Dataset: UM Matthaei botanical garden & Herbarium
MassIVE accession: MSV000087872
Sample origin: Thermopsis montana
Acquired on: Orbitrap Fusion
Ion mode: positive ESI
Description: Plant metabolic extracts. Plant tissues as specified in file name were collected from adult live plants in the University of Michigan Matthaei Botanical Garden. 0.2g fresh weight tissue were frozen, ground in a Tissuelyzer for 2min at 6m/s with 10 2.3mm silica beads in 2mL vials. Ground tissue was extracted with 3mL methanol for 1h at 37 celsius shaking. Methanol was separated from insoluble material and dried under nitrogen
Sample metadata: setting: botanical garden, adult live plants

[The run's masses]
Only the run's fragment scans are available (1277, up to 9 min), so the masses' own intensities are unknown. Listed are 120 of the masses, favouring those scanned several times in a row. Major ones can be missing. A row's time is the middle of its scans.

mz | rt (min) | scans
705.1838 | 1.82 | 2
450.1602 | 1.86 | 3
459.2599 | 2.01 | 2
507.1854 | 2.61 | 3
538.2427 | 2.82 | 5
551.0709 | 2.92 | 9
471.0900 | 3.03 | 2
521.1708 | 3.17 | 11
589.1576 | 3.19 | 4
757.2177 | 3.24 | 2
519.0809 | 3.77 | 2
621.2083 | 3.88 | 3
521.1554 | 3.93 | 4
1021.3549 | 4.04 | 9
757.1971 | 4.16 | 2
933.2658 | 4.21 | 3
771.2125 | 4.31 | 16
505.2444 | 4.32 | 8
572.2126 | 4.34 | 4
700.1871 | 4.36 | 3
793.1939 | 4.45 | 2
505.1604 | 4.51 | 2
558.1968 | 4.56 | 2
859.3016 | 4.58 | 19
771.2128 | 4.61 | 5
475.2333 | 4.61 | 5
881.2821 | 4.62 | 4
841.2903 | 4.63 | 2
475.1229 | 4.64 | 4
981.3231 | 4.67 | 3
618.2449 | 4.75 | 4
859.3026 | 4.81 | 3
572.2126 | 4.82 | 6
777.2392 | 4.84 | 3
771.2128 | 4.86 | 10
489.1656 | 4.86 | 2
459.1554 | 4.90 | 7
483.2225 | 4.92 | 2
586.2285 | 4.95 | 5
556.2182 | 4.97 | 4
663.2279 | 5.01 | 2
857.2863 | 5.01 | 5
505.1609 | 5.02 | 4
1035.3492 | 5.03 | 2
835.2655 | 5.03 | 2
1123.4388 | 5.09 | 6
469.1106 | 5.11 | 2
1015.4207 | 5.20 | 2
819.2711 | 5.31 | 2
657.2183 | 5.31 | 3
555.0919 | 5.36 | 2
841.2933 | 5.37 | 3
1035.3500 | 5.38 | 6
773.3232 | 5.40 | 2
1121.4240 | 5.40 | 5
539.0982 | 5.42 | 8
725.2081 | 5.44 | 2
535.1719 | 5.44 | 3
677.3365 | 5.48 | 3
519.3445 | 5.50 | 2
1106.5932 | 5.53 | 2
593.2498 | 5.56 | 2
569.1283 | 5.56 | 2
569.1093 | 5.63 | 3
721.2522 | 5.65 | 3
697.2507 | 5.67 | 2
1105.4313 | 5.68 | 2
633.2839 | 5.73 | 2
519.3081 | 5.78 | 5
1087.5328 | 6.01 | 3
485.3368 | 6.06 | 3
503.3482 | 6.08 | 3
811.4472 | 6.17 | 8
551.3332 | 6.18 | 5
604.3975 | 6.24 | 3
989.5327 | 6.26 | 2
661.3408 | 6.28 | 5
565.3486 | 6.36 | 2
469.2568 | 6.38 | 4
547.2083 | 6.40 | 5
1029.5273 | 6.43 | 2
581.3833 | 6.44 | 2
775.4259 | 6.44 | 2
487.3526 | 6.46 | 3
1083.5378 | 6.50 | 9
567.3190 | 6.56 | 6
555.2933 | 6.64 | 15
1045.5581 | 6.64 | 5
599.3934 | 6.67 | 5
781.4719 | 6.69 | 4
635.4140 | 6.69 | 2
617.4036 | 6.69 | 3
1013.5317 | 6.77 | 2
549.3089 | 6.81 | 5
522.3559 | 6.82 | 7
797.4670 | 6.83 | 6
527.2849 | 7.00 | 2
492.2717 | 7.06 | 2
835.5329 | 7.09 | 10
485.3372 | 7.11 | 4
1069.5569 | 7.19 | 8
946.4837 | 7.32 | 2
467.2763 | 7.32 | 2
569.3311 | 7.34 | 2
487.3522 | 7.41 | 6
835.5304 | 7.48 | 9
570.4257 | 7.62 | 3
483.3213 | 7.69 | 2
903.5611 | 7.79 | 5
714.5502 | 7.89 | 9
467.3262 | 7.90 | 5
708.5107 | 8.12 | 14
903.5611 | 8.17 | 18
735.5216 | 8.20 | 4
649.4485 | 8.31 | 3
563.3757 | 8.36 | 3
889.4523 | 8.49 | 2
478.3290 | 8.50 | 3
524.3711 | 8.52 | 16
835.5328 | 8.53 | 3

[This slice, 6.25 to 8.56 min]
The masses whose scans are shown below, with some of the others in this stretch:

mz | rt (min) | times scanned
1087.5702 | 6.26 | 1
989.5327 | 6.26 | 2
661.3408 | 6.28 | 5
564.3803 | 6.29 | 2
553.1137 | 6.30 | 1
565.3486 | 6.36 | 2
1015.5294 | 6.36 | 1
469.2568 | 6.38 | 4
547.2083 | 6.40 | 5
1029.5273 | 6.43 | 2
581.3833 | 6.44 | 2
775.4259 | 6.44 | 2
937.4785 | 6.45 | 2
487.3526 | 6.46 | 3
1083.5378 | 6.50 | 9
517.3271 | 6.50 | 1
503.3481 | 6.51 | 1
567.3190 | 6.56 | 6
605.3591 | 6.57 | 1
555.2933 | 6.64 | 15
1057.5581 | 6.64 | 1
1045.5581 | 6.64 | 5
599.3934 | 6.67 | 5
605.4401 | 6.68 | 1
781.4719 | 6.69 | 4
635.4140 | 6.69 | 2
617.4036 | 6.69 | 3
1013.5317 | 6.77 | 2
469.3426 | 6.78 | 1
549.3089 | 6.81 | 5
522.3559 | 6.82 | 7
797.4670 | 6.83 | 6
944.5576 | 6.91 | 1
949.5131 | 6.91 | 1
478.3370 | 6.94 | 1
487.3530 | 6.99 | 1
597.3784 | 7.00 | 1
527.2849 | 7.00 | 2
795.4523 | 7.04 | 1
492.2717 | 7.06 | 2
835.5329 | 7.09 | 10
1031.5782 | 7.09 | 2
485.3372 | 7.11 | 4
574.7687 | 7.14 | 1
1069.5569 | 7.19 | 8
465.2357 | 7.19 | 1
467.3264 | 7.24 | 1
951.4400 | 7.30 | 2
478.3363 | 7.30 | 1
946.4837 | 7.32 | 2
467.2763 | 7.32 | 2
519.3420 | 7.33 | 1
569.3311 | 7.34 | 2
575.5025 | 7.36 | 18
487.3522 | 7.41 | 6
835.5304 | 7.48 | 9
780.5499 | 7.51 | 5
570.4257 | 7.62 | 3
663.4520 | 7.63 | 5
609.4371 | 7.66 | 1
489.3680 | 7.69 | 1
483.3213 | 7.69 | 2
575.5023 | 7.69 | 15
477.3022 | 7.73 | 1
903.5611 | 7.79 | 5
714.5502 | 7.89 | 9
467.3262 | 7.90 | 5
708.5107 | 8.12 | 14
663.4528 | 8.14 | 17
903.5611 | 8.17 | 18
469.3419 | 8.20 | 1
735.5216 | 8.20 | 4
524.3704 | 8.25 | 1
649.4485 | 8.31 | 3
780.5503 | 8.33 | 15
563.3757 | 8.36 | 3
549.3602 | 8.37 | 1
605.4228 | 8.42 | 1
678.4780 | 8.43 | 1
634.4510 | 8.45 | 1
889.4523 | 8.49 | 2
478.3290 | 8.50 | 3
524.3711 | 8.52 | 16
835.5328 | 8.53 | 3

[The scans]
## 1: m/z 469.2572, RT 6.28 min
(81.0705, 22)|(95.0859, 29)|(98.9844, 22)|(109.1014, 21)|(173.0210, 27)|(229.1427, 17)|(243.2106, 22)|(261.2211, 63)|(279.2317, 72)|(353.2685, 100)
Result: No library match. Ranked ion formulas (unconfirmed): C26H38NaO6+ 0.11. Small ions: 109.1014 C8H13+, 95.0859 C7H11+, 81.0705 C6H9+.

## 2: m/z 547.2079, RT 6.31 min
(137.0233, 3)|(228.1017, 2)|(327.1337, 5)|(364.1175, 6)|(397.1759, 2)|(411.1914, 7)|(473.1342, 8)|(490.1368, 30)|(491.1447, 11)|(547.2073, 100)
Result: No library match. Ranked ion formulas (unconfirmed): C30H31N2O8+ 0.36. Losses from the precursor: C4H8 to 491.1447.

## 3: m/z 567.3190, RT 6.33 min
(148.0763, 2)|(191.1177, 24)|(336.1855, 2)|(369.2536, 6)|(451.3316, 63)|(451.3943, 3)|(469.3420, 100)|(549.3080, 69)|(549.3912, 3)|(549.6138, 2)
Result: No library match. No confident formula. Losses from the precursor: H2O to 549.3080, H3PO4 to 469.3420.

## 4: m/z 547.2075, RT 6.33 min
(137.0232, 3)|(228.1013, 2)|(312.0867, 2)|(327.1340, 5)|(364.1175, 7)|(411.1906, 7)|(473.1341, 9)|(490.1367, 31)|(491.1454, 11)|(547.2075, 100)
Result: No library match. Ranked ion formulas (unconfirmed): C30H31N2O8+ 0.10. Losses from the precursor: C4H8 to 491.1454.

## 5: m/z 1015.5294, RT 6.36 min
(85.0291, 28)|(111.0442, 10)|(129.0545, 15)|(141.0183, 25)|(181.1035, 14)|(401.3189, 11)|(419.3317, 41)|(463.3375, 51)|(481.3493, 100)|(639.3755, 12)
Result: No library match. No confident formula. Small ions: 111.0442 C6H7O2+, 85.0291 C4H5O2+.

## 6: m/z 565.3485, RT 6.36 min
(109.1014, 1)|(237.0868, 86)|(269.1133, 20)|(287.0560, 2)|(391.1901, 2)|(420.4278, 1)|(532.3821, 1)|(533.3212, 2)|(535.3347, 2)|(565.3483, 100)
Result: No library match. Ranked ion formulas (unconfirmed): C30H49N2O8+ 0.52. Assuming C30H49N2O8+: assigned ions: 269.1133 C12H17N2O5+, 237.0868 C11H13N2O4+.

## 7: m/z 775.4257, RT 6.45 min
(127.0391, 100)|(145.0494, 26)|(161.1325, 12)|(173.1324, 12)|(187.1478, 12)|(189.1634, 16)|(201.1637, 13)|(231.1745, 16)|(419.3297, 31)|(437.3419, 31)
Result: Tentative composition C42H63O13+.
Assigned peaks:
437.3419 = C30H45O2+
419.3297 = C30H43O+
231.1745 = C16H23O+
201.1637 = C15H21+
189.1634 = C14H21+
187.1478 = C14H19+
173.1324 = C13H17+
161.1325 = C12H17+
145.0494 = C6H9O4+
127.0391 = C6H7O3+

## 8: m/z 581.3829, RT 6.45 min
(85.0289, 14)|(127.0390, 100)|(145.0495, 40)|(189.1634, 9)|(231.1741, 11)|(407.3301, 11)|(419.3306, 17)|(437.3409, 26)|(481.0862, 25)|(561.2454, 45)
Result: The ion is C36H53O6+. Class: Prenol lipids.
Assigned peaks:
437.3409 = C30H45O2+
419.3306 = C30H43O+
407.3301 = C29H43O+
231.1741 = C16H23O+
189.1634 = C14H21+
145.0495 = C6H9O4+
127.0390 = C6H7O3+
85.0289 = C4H5O2+

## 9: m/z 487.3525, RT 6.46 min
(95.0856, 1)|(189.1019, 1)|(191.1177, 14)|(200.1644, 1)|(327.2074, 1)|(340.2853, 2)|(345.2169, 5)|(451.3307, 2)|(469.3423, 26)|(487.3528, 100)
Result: The ion is C29H47N2O4+. Class: Lupin alkaloids.
Assigned peaks:
487.3528 = C29H47N2O4+ precursor
469.3423 = C29H45N2O3+ loss of H2O
451.3307 = C29H43N2O2+ loss of 2 H2O
345.2169 = C20H29N2O3+
340.2853 = C20H38NO3+
327.2074 = C20H27N2O2+
191.1177 = C11H15N2O+

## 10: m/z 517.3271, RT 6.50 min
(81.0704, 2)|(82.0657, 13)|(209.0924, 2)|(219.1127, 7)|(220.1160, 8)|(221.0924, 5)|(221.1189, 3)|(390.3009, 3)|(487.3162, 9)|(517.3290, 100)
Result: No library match. No confident formula. Losses from the precursor: CH2O to 487.3162. Small ions: 82.0657 C5H8N+, 81.0704 C6H9+.

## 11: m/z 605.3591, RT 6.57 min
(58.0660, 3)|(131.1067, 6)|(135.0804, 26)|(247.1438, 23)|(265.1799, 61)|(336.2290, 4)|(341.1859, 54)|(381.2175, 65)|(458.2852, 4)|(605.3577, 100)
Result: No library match. Ranked ion formulas (unconfirmed): C36H49N2O6+ 0.15.

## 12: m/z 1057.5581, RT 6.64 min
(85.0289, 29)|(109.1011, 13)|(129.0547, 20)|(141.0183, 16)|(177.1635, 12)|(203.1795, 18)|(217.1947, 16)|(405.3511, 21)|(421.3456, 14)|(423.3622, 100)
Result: The ion is C53H85O21+.
Assigned peaks:
423.3622 = C30H47O+
421.3456 = C30H45O+
405.3511 = C30H45+
217.1947 = C16H25+
203.1795 = C15H23+
177.1635 = C13H21+
141.0183 = C6H5O4+
129.0547 = C6H9O3+
109.1011 = C8H13+
85.0289 = C4H5O2+

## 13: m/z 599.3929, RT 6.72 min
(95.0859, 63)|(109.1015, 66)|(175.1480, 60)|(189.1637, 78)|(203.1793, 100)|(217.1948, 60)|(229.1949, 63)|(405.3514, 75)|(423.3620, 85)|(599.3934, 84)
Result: The ion is C36H55O7+.
Assigned peaks:
599.3934 = C36H55O7+ precursor
423.3620 = C30H47O+
405.3514 = C30H45+
229.1949 = C17H25+
217.1948 = C16H25+
203.1793 = C15H23+
189.1637 = C14H21+
175.1480 = C13H19+
109.1015 = C8H13+
95.0859 = C7H11+

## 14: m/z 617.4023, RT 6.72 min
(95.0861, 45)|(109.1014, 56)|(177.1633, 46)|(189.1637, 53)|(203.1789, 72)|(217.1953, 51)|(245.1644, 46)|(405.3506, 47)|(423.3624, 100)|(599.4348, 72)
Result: The ion is C36H57O8+.
Assigned peaks:
423.3624 = C30H47O+
405.3506 = C30H45+
217.1953 = C16H25+
203.1789 = C15H23+
189.1637 = C14H21+
177.1633 = C13H21+
109.1014 = C8H13+
95.0861 = C7H11+
Candidates for C36H58O9 [M+H-H2O]+, with the chance of each:
soyasapogenol B 3-O-beta-glucuronide, CC1(C)CC(O)C2(C)CCC3(C)C(=CCC4C5(C)CCC(OC6OC(C(=O)O)C(O)C(O)C6O)C(C)(CO)C5CCC43C)C2C1, p=0.22
not listed, p=0.78

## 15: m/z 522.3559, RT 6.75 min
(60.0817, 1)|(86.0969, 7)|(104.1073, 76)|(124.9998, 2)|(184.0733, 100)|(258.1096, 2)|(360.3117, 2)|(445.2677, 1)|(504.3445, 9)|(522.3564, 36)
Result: Lipid: LPC 18:1 (C26H52NO7P, [M+H]+).
Assigned peaks:
522.3564 = C26H53NO7P+ precursor
504.3445 = C26H51NO6P+ loss of H2O
184.0733 = C5H15NO4P+
104.1073 = C5H14NO+
86.0969 = C5H12N+

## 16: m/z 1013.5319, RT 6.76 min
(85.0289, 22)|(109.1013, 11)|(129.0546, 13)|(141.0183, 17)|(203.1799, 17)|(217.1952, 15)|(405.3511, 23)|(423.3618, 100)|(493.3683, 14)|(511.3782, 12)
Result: The ion is C51H81O20+.
Assigned peaks:
511.3782 = C33H51O4+
493.3683 = C33H49O3+
423.3618 = C30H47O+
405.3511 = C30H45+
217.1952 = C16H25+
203.1799 = C15H23+
141.0183 = C6H5O4+
129.0546 = C6H9O3+
109.1013 = C8H13+
85.0289 = C4H5O2+
Candidates for C51H80O20 [M+H]+, with the chance of each:
CC1OC(OC2C(OC3C(OC4CCC5(C)C(CCC6(C)C5CC=C5C7CC(C)(C)CC(OC=CC(=O)O)C7(C)CCC56C)C4(C)CO)OC(C(=O)O)C(O)C3O)OC(CO)C(O)C2O)C(O)C(O)C1O, p=0.20
not listed, p=0.80

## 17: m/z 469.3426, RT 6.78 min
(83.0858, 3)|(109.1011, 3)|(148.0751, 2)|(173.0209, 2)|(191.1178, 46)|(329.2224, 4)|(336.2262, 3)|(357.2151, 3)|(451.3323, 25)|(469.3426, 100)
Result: The ion is C29H45N2O3+.
Assigned peaks:
469.3426 = C29H45N2O3+ precursor
451.3323 = C29H43N2O2+ loss of H2O
329.2224 = C20H29N2O2+
191.1178 = C11H15N2O+
148.0751 = C9H10NO+
109.1011 = C8H13+
83.0858 = C6H11+

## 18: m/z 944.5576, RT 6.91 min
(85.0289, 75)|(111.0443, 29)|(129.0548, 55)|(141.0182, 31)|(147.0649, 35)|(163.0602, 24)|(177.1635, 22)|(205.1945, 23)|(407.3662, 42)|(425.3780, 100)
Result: C48H78O17, [M+NH4]+: CC1OC(OC2C(OC3C(OC4CCC5(C)C(CCC6(C)C5CC=C5C7CC(C)(C)CC(O)C7(C)CCC56C)C4(C)C)OC(C(=O)O)C(O)C3O)OC(CO)C(O)C2O)C(O)C(O)C1O or an isomer (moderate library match). Belongs to Prenol lipids.
Assigned peaks:
425.3780 = C30H49O+
407.3662 = C30H47+
205.1945 = C15H25+
177.1635 = C13H21+
163.0602 = C6H11O5+
147.0649 = C6H11O4+
141.0182 = C6H5O4+
129.0548 = C6H9O3+
111.0443 = C6H7O2+
85.0289 = C4H5O2+

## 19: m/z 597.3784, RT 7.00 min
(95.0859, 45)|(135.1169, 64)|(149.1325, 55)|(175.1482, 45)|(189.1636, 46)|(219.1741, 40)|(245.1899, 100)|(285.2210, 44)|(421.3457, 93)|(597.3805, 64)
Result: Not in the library, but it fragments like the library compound (CC(=O)OCC1(C)C(OC(C)=O)CCC2(C)CC3CCC4C(=CC(=O)C5C(C)(C)C(OC(C)=O)CCC45C)CC3(C)CC21) offset by -2.0157 = -H2. Formula C36H52O7, [M+H]+. Reads as two fewer hydrogens (one more ring or double bond). Treat the relationship as a lead only.
Assigned peaks:
597.3805 = C36H53O7+ precursor
421.3457 = C30H45O+
245.1899 = C17H25O+
219.1741 = C15H23O+
189.1636 = C14H21+
175.1482 = C13H19+
149.1325 = C11H17+
135.1169 = C10H15+
95.0859 = C7H11+

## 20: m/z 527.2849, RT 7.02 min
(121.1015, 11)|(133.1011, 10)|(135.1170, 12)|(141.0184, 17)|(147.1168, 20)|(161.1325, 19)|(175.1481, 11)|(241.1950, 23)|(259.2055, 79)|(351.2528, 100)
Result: The ion is C27H43O10+.
Assigned peaks:
351.2528 = C21H35O4+
259.2055 = C18H27O+
241.1950 = C18H25+
175.1481 = C13H19+
161.1325 = C12H17+
147.1168 = C11H15+
141.0184 = C6H5O4+
135.1170 = C10H15+
133.1011 = C10H13+
121.1015 = C9H13+

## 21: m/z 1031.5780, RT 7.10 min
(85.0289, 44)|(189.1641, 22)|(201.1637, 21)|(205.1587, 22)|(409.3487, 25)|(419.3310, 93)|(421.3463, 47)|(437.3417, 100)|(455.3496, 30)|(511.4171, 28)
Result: Ion C52H87O20+, likely [M+H]+ of C52H86O20; structure open. Class: Prenol lipids.
Assigned peaks:
511.4171 = C34H55O3+
437.3417 = C30H45O2+
421.3463 = C30H45O+
419.3310 = C30H43O+
409.3487 = C29H45O+
205.1587 = C14H21O+
201.1637 = C15H21+
189.1641 = C14H21+
85.0289 = C4H5O2+

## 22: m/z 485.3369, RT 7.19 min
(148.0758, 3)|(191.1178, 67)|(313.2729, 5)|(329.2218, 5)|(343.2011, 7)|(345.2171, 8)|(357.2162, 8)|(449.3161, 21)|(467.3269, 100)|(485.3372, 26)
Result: Ion C29H45N2O4+, likely [M+H]+ of C29H44N2O4; structure open.
Assigned peaks:
485.3372 = C29H45N2O4+ precursor
467.3269 = C29H43N2O3+ loss of H2O
449.3161 = C29H41N2O2+ loss of 2 H2O
357.2162 = C21H29N2O3+
345.2171 = C20H29N2O3+
343.2011 = C20H27N2O3+
329.2218 = C20H29N2O2+
313.2729 = C19H37O3+
191.1178 = C11H15N2O+

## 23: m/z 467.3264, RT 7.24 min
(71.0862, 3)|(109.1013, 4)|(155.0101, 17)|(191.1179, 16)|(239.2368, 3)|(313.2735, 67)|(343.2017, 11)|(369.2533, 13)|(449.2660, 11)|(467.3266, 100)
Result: The ion is C29H43N2O3+. This ion alone may not settle the call.
Assigned peaks:
467.3266 = C29H43N2O3+ precursor
369.2533 = C23H33N2O2+ loss of C6H10O
343.2017 = C20H27N2O3+
313.2735 = C19H37O3+
239.2368 = C16H31O+
191.1179 = C11H15N2O+
109.1013 = C8H13+
71.0862 = C5H11+

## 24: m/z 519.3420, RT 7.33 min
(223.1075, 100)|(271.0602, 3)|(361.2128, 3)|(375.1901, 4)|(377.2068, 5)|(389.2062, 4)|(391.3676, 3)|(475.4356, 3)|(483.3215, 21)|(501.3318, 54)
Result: Tentative composition C29H47N2O6+.
Assigned peaks:
501.3318 = C29H45N2O5+ loss of H2O
483.3215 = C29H43N2O4+ loss of 2 H2O
377.2068 = C20H29N2O5+
375.1901 = C20H27N2O5+
223.1075 = C11H15N2O3+

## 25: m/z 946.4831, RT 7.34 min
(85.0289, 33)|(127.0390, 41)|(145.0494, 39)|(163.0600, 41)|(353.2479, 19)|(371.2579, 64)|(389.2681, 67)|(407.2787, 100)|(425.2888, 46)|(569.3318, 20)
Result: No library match. No confident formula. Small ions: 127.0390 C6H7O3+, 85.0289 C4H5O2+.

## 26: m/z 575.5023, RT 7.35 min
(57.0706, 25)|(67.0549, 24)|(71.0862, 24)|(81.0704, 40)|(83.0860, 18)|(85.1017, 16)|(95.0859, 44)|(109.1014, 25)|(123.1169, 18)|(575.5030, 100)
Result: The ion is C37H67O4+. Class: Glycerolipids.
Assigned peaks:
575.5030 = C37H67O4+ precursor
123.1169 = C9H15+
109.1014 = C8H13+
95.0859 = C7H11+
85.1017 = C6H13+
83.0860 = C6H11+
81.0704 = C6H9+
71.0862 = C5H11+
67.0549 = C5H7+
57.0706 = C4H9+

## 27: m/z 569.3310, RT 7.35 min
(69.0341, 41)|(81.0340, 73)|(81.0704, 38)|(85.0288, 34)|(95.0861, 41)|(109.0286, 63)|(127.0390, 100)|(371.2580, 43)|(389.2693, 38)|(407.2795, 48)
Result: Tentative composition C30H49O10+.
Assigned peaks:
407.2795 = C24H39O5+
389.2693 = C24H37O4+
371.2580 = C24H35O3+
127.0390 = C6H7O3+
109.0286 = C6H5O2+
95.0861 = C7H11+
85.0288 = C4H5O2+
81.0704 = C6H9+
81.0340 = C5H5O+
69.0341 = C4H5O+

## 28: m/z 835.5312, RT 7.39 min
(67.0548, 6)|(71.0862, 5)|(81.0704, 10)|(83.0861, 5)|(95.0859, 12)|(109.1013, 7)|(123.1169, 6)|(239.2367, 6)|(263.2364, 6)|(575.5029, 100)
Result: Ion C43H80O13P+, likely [M+H]+ of C43H79O13P; structure open. Class: Glycerophospholipids.
Assigned peaks:
575.5029 = C37H67O4+
263.2364 = C18H31O+
239.2367 = C16H31O+
123.1169 = C9H15+
109.1013 = C8H13+
95.0859 = C7H11+
83.0861 = C6H11+
81.0704 = C6H9+
71.0862 = C5H11+
67.0548 = C5H7+

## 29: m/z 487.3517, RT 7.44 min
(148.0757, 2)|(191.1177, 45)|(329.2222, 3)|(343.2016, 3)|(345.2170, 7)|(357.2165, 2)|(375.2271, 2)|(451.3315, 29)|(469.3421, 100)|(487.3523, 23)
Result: Ion C29H47N2O4+, likely [M+H]+ of C29H46N2O4; structure open. Class: Lupin alkaloids.
Assigned peaks:
487.3523 = C29H47N2O4+ precursor
469.3421 = C29H45N2O3+ loss of H2O
451.3315 = C29H43N2O2+ loss of 2 H2O
345.2170 = C20H29N2O3+
191.1177 = C11H15N2O+

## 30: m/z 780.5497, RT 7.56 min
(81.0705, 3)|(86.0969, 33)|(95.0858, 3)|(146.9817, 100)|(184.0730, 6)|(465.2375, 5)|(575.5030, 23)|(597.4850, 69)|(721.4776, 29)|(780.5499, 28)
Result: Ion C42H80NNaO8P+, likely [M+Na]+ of C42H80NO8P; structure open. Class: Glycerophospholipids.
Assigned peaks:
780.5499 = C42H80NNaO8P+ precursor
721.4776 = C39H71NaO8P+ loss of C3H9N
465.2375 = C23H39NaO6P+
146.9817 = C2H5NaO4P+
86.0969 = C5H12N+

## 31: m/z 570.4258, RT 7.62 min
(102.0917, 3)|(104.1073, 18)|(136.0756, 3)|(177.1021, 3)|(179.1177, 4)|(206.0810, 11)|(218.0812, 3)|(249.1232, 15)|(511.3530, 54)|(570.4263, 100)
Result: Tentative composition C34H56N3O4+.
Assigned peaks:
570.4263 = C34H56N3O4+ precursor
511.3530 = C31H47N2O4+ loss of C3H9N
249.1232 = C13H17N2O3+
218.0812 = C12H12NO3+
206.0810 = C11H12NO3+
179.1177 = C10H15N2O+
177.1021 = C10H13N2O+
136.0756 = C8H10NO+
104.1073 = C5H14NO+
102.0917 = C5H12NO+

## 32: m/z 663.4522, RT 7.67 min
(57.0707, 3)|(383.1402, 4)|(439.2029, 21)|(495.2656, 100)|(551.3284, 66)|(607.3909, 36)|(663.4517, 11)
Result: Level 2: Tris(2,4-di-tert-butylphenyl)phosphate | C42H63O4P | [M+H]+ | CC(C)(C)c1ccc(OP(=O)(Oc2ccc(C(C)(C)C)cc2C(C)(C)C)Oc2ccc(C(C)(C)C)cc2C(C)(C)C)c(C(C)(C)C)c1. Class: Organic acids and derivatives > Organic phosphoric acids and derivatives.
Assigned peaks:
663.4517 = C42H64O4P+ precursor
607.3909 = C38H56O4P+ loss of C4H8
551.3284 = C34H48O4P+
495.2656 = C30H40O4P+
439.2029 = C26H32O4P+
383.1402 = C22H24O4P+

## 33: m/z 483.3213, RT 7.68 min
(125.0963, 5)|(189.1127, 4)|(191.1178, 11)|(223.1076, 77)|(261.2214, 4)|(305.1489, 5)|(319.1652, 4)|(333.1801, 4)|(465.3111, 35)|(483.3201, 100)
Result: The ion is C29H43N2O4+.
Assigned peaks:
483.3201 = C29H43N2O4+ precursor
465.3111 = C29H41N2O3+ loss of H2O
333.1801 = C18H25N2O4+
319.1652 = C17H23N2O4+
305.1489 = C16H21N2O4+
261.2214 = C18H29O+
223.1076 = C11H15N2O3+
191.1178 = C11H15N2O+
189.1127 = C9H17O4+
125.0963 = C8H13O+

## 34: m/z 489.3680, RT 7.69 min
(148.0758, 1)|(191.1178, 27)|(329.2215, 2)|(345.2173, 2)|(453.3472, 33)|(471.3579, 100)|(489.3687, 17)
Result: The ion is C29H49N2O4+. Class: Steroids and steroid derivatives.
Assigned peaks:
489.3687 = C29H49N2O4+ precursor
471.3579 = C29H47N2O3+ loss of H2O
453.3472 = C29H45N2O2+ loss of 2 H2O
191.1178 = C11H15N2O+

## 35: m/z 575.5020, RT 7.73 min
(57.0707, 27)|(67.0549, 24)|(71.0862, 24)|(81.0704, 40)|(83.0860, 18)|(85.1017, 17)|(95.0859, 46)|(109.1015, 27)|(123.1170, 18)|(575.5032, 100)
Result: The ion is C37H67O4+. Class: Glycerolipids.
Assigned peaks:
575.5032 = C37H67O4+ precursor
123.1170 = C9H15+
109.1015 = C8H13+
95.0859 = C7H11+
85.1017 = C6H13+
83.0860 = C6H11+
81.0704 = C6H9+
71.0862 = C5H11+
67.0549 = C5H7+
57.0707 = C4H9+

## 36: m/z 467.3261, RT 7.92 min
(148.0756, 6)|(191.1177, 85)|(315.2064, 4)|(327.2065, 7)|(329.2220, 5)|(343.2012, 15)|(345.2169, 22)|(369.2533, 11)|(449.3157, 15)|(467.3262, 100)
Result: Ion C29H43N2O3+, likely [M+H]+ of C29H42N2O3; structure open. Class: Lupin alkaloids.
Assigned peaks:
467.3262 = C29H43N2O3+ precursor
449.3157 = C29H41N2O2+ loss of H2O
369.2533 = C23H33N2O2+ loss of C6H10O
345.2169 = C20H29N2O3+
343.2012 = C20H27N2O3+
329.2220 = C20H29N2O2+
327.2065 = C20H27N2O2+
315.2064 = C19H27N2O2+
191.1177 = C11H15N2O+
148.0756 = C9H10NO+

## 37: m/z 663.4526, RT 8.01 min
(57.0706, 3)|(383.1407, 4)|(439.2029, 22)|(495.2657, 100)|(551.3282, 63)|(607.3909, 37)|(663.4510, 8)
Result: [M+H]+ of Tris(2,4-di-tert-butylphenyl)phosphate (C42H63O4P); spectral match. CC(C)(C)c1ccc(OP(=O)(Oc2ccc(C(C)(C)C)cc2C(C)(C)C)Oc2ccc(C(C)(C)C)cc2C(C)(C)C)c(C(C)(C)C)c1. Class: Organic acids and derivatives / Organic phosphoric acids and derivatives.
Assigned peaks:
663.4510 = C42H64O4P+ precursor
607.3909 = C38H56O4P+ loss of C4H8
551.3282 = C34H48O4P+
495.2657 = C30H40O4P+
439.2029 = C26H32O4P+
383.1407 = C22H24O4P+

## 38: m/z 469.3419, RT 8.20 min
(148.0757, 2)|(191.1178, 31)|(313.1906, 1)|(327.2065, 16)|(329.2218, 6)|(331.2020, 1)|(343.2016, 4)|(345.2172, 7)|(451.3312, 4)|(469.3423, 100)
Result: The ion is C29H45N2O3+.
Assigned peaks:
469.3423 = C29H45N2O3+ precursor
451.3312 = C29H43N2O2+ loss of H2O
345.2172 = C20H29N2O3+
343.2016 = C20H27N2O3+
329.2218 = C20H29N2O2+
327.2065 = C20H27N2O2+
313.1906 = C19H25N2O2+
191.1178 = C11H15N2O+
148.0757 = C9H10NO+

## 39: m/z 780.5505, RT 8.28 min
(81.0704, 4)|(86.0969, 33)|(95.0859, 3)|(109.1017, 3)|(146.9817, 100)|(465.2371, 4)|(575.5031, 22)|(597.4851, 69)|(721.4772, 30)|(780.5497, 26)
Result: Ion C42H80NNaO8P+, likely [M+Na]+ of C42H80NO8P; structure open. Class: Glycerophospholipids.
Assigned peaks:
780.5497 = C42H80NNaO8P+ precursor
721.4772 = C39H71NaO8P+ loss of C3H9N
465.2371 = C23H39NaO6P+
146.9817 = C2H5NaO4P+
86.0969 = C5H12N+

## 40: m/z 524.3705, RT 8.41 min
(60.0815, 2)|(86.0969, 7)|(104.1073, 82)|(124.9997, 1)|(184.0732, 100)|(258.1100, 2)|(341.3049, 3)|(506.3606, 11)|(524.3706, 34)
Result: Fragments are those of a lysophosphatidylcholine. Mass fits LPC 18:0, C26H54NO7P, as [M+H]+.
Assigned peaks:
524.3706 = C26H55NO7P+ precursor
506.3606 = C26H53NO6P+ loss of H2O
184.0732 = C5H15NO4P+
104.1073 = C5H14NO+
86.0969 = C5H12N+

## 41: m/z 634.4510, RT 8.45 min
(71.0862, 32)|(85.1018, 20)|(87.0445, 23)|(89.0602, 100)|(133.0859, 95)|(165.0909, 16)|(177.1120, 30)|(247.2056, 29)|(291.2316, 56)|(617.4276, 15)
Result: [M+NH4]+, C33H60O10, CCCCCCCCCc1ccc(OCCOCCOCCOCCOCCOCCOCCOCCOCCO)cc1, Nonoxynol-9 [level 2]. Class: Phenol ethers.
Assigned peaks:
617.4276 = C33H61O10+ loss of NH3
291.2316 = C19H31O2+ (piece *CCOCCOc1ccc(CCCCCCCCC)cc1)
247.2056 = C17H27O+ (piece *CCOc1ccc(CCCCCCCCC)cc1)
177.1120 = C8H17O4+ (piece *CCOCCOCCOCCO)
165.0909 = C10H13O2+
133.0859 = C6H13O3+ (piece *CCOCCOCCO)
89.0602 = C4H9O2+ (piece *CCOCCO)
87.0445 = C4H7O2+
85.1018 = C6H13+ (piece *CCCCCC)
71.0862 = C5H11+ (piece *CCCCC)

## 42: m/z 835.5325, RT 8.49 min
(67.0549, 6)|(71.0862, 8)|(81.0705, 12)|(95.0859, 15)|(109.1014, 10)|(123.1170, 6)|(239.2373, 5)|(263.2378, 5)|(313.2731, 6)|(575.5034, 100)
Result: Ion C43H80O13P+, likely [M+H]+ of C43H79O13P; structure open. Class: Glycerophospholipids.
Assigned peaks:
575.5034 = C37H67O4+
313.2731 = C19H37O3+
263.2378 = C18H31O+
239.2373 = C16H31O+
123.1170 = C9H15+
109.1014 = C8H13+
95.0859 = C7H11+
81.0705 = C6H9+
71.0862 = C5H11+
67.0549 = C5H7+

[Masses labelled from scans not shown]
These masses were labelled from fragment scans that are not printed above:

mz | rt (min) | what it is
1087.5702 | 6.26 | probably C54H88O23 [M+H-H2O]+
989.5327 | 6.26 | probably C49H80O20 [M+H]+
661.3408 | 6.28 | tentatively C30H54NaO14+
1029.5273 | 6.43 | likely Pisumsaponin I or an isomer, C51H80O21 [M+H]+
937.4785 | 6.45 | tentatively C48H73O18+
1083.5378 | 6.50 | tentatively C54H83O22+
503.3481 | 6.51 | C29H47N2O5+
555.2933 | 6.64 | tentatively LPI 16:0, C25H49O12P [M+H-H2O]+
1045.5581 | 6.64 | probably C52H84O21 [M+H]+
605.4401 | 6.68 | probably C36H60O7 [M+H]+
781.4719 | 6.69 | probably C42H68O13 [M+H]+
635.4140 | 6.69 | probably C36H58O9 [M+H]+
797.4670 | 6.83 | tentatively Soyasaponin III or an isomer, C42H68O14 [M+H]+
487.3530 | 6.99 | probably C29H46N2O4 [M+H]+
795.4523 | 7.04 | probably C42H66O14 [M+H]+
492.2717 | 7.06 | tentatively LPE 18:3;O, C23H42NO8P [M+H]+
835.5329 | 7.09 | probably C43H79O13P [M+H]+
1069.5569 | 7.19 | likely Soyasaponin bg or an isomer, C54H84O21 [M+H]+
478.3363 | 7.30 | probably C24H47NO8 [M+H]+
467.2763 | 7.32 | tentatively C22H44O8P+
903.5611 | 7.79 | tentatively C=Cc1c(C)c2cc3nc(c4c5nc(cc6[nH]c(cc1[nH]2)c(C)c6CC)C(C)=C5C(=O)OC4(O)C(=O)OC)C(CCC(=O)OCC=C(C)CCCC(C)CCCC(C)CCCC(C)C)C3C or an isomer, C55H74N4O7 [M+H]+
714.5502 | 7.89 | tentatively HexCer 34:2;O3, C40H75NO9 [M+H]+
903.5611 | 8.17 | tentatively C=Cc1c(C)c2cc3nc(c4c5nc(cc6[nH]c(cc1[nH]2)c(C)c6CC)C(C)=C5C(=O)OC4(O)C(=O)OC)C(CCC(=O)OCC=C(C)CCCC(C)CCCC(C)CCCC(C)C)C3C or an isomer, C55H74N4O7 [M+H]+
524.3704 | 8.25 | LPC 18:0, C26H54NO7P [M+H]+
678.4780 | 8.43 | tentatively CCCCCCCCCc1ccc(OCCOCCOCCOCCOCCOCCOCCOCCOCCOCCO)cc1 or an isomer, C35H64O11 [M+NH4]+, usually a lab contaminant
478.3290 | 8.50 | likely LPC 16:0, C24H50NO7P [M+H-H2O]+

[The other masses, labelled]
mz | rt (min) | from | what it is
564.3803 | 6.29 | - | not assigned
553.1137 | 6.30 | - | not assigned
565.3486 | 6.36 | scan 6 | not assigned
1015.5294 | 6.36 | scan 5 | not assigned
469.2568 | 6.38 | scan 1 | not assigned
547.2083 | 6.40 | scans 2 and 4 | not assigned
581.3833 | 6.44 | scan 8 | C36H53O6+
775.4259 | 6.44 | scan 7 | tentatively C42H63O13+
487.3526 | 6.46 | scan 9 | C29H47N2O4+
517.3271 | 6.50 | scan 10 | not assigned
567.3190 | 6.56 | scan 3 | not assigned
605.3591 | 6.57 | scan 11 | not assigned
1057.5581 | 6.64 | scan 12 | C53H85O21+
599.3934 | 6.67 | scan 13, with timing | probably [M+H-2H2O]+ of the molecule that gives 635.4140 (C36H58O9)
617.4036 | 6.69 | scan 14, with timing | probably [M+H-H2O]+ of the molecule that gives 635.4140 (C36H58O9)
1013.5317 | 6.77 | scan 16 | C51H81O20+
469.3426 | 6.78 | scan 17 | C29H45N2O3+
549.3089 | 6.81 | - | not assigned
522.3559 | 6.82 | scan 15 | LPC 18:1, C26H52NO7P [M+H]+
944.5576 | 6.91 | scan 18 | tentatively CC1OC(OC2C(OC3C(OC4CCC5(C)C(CCC6(C)C5CC=C5C7CC(C)(C)CC(O)C7(C)CCC56C)C4(C)C)OC(C(=O)O)C(O)C3O)OC(CO)C(O)C2O)C(O)C(O)C1O or an isomer, C48H78O17 [M+NH4]+
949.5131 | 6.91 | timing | probably [M+Na]+ of the molecule that gives 944.5576 (C48H78O17)
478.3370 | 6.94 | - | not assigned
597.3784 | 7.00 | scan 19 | probably C36H52O7 [M+H]+
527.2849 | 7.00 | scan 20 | C27H43O10+
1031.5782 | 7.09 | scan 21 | probably C52H86O20 [M+H]+
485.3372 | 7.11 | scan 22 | probably C29H44N2O4 [M+H]+
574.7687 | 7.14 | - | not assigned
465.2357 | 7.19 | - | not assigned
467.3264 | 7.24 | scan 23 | probably C29H43N2O3+
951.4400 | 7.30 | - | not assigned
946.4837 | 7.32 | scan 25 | not assigned
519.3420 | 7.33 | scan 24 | tentatively C29H47N2O6+
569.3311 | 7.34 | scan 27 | tentatively C30H49O10+
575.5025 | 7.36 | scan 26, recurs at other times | C37H67O4+ (perhaps background, or a peak's tail)
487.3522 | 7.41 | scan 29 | probably C29H46N2O4 [M+H]+
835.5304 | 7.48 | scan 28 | probably C43H79O13P [M+H]+
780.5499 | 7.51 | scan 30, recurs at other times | probably C42H80NO8P [M+Na]+ (perhaps background, or a peak's tail)
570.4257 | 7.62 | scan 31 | tentatively C34H56N3O4+
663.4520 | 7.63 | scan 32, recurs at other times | putatively Tris(2,4-di-tert-butylphenyl)phosphate, C42H63O4P [M+H]+, usually a lab contaminant (perhaps background, or a peak's tail)
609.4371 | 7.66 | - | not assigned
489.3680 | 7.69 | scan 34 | C29H49N2O4+
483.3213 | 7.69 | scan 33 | C29H43N2O4+
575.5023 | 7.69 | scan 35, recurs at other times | C37H67O4+ (perhaps background, or a peak's tail)
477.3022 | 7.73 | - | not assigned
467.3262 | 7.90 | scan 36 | probably C29H42N2O3 [M+H]+
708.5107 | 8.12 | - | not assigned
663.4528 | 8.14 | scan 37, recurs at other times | putatively Tris(2,4-di-tert-butylphenyl)phosphate, C42H63O4P [M+H]+, usually a lab contaminant (perhaps background, or a peak's tail)
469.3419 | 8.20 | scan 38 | C29H45N2O3+
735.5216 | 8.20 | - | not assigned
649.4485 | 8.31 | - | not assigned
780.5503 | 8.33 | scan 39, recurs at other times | probably C42H80NO8P [M+Na]+ (perhaps background, or a peak's tail)
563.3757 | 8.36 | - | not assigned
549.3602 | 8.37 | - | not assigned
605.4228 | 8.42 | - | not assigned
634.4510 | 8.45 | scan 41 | putatively Nonoxynol-9, C33H60O10 [M+NH4]+, usually a lab contaminant
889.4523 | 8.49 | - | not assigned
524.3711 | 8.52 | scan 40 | LPC 18:0, C26H54NO7P [M+H]+
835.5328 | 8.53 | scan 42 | probably C43H79O13P [M+H]+

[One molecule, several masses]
- At 6.69 min, 3 masses probably come from one molecule, C36H58O9: 635.4140 [M+H]+, 617.4036 [M+H-H2O]+ and 599.3934 [M+H-2H2O]+.
- At 6.91 min, 2 masses probably come from one molecule, tentatively CC1OC(OC2C(OC3C(OC4CCC5(C)C(CCC6(C)C5CC=C5C7CC(C)(C)CC(O)C7(C)CCC56C)C4(C)C)OC(C(=O)O)C(O)C3O)OC(CO)C(O)C2O)C(O)C(O)C1O or an isomer (C48H78O17): 944.5576 [M+NH4]+ and 949.5131 [M+Na]+.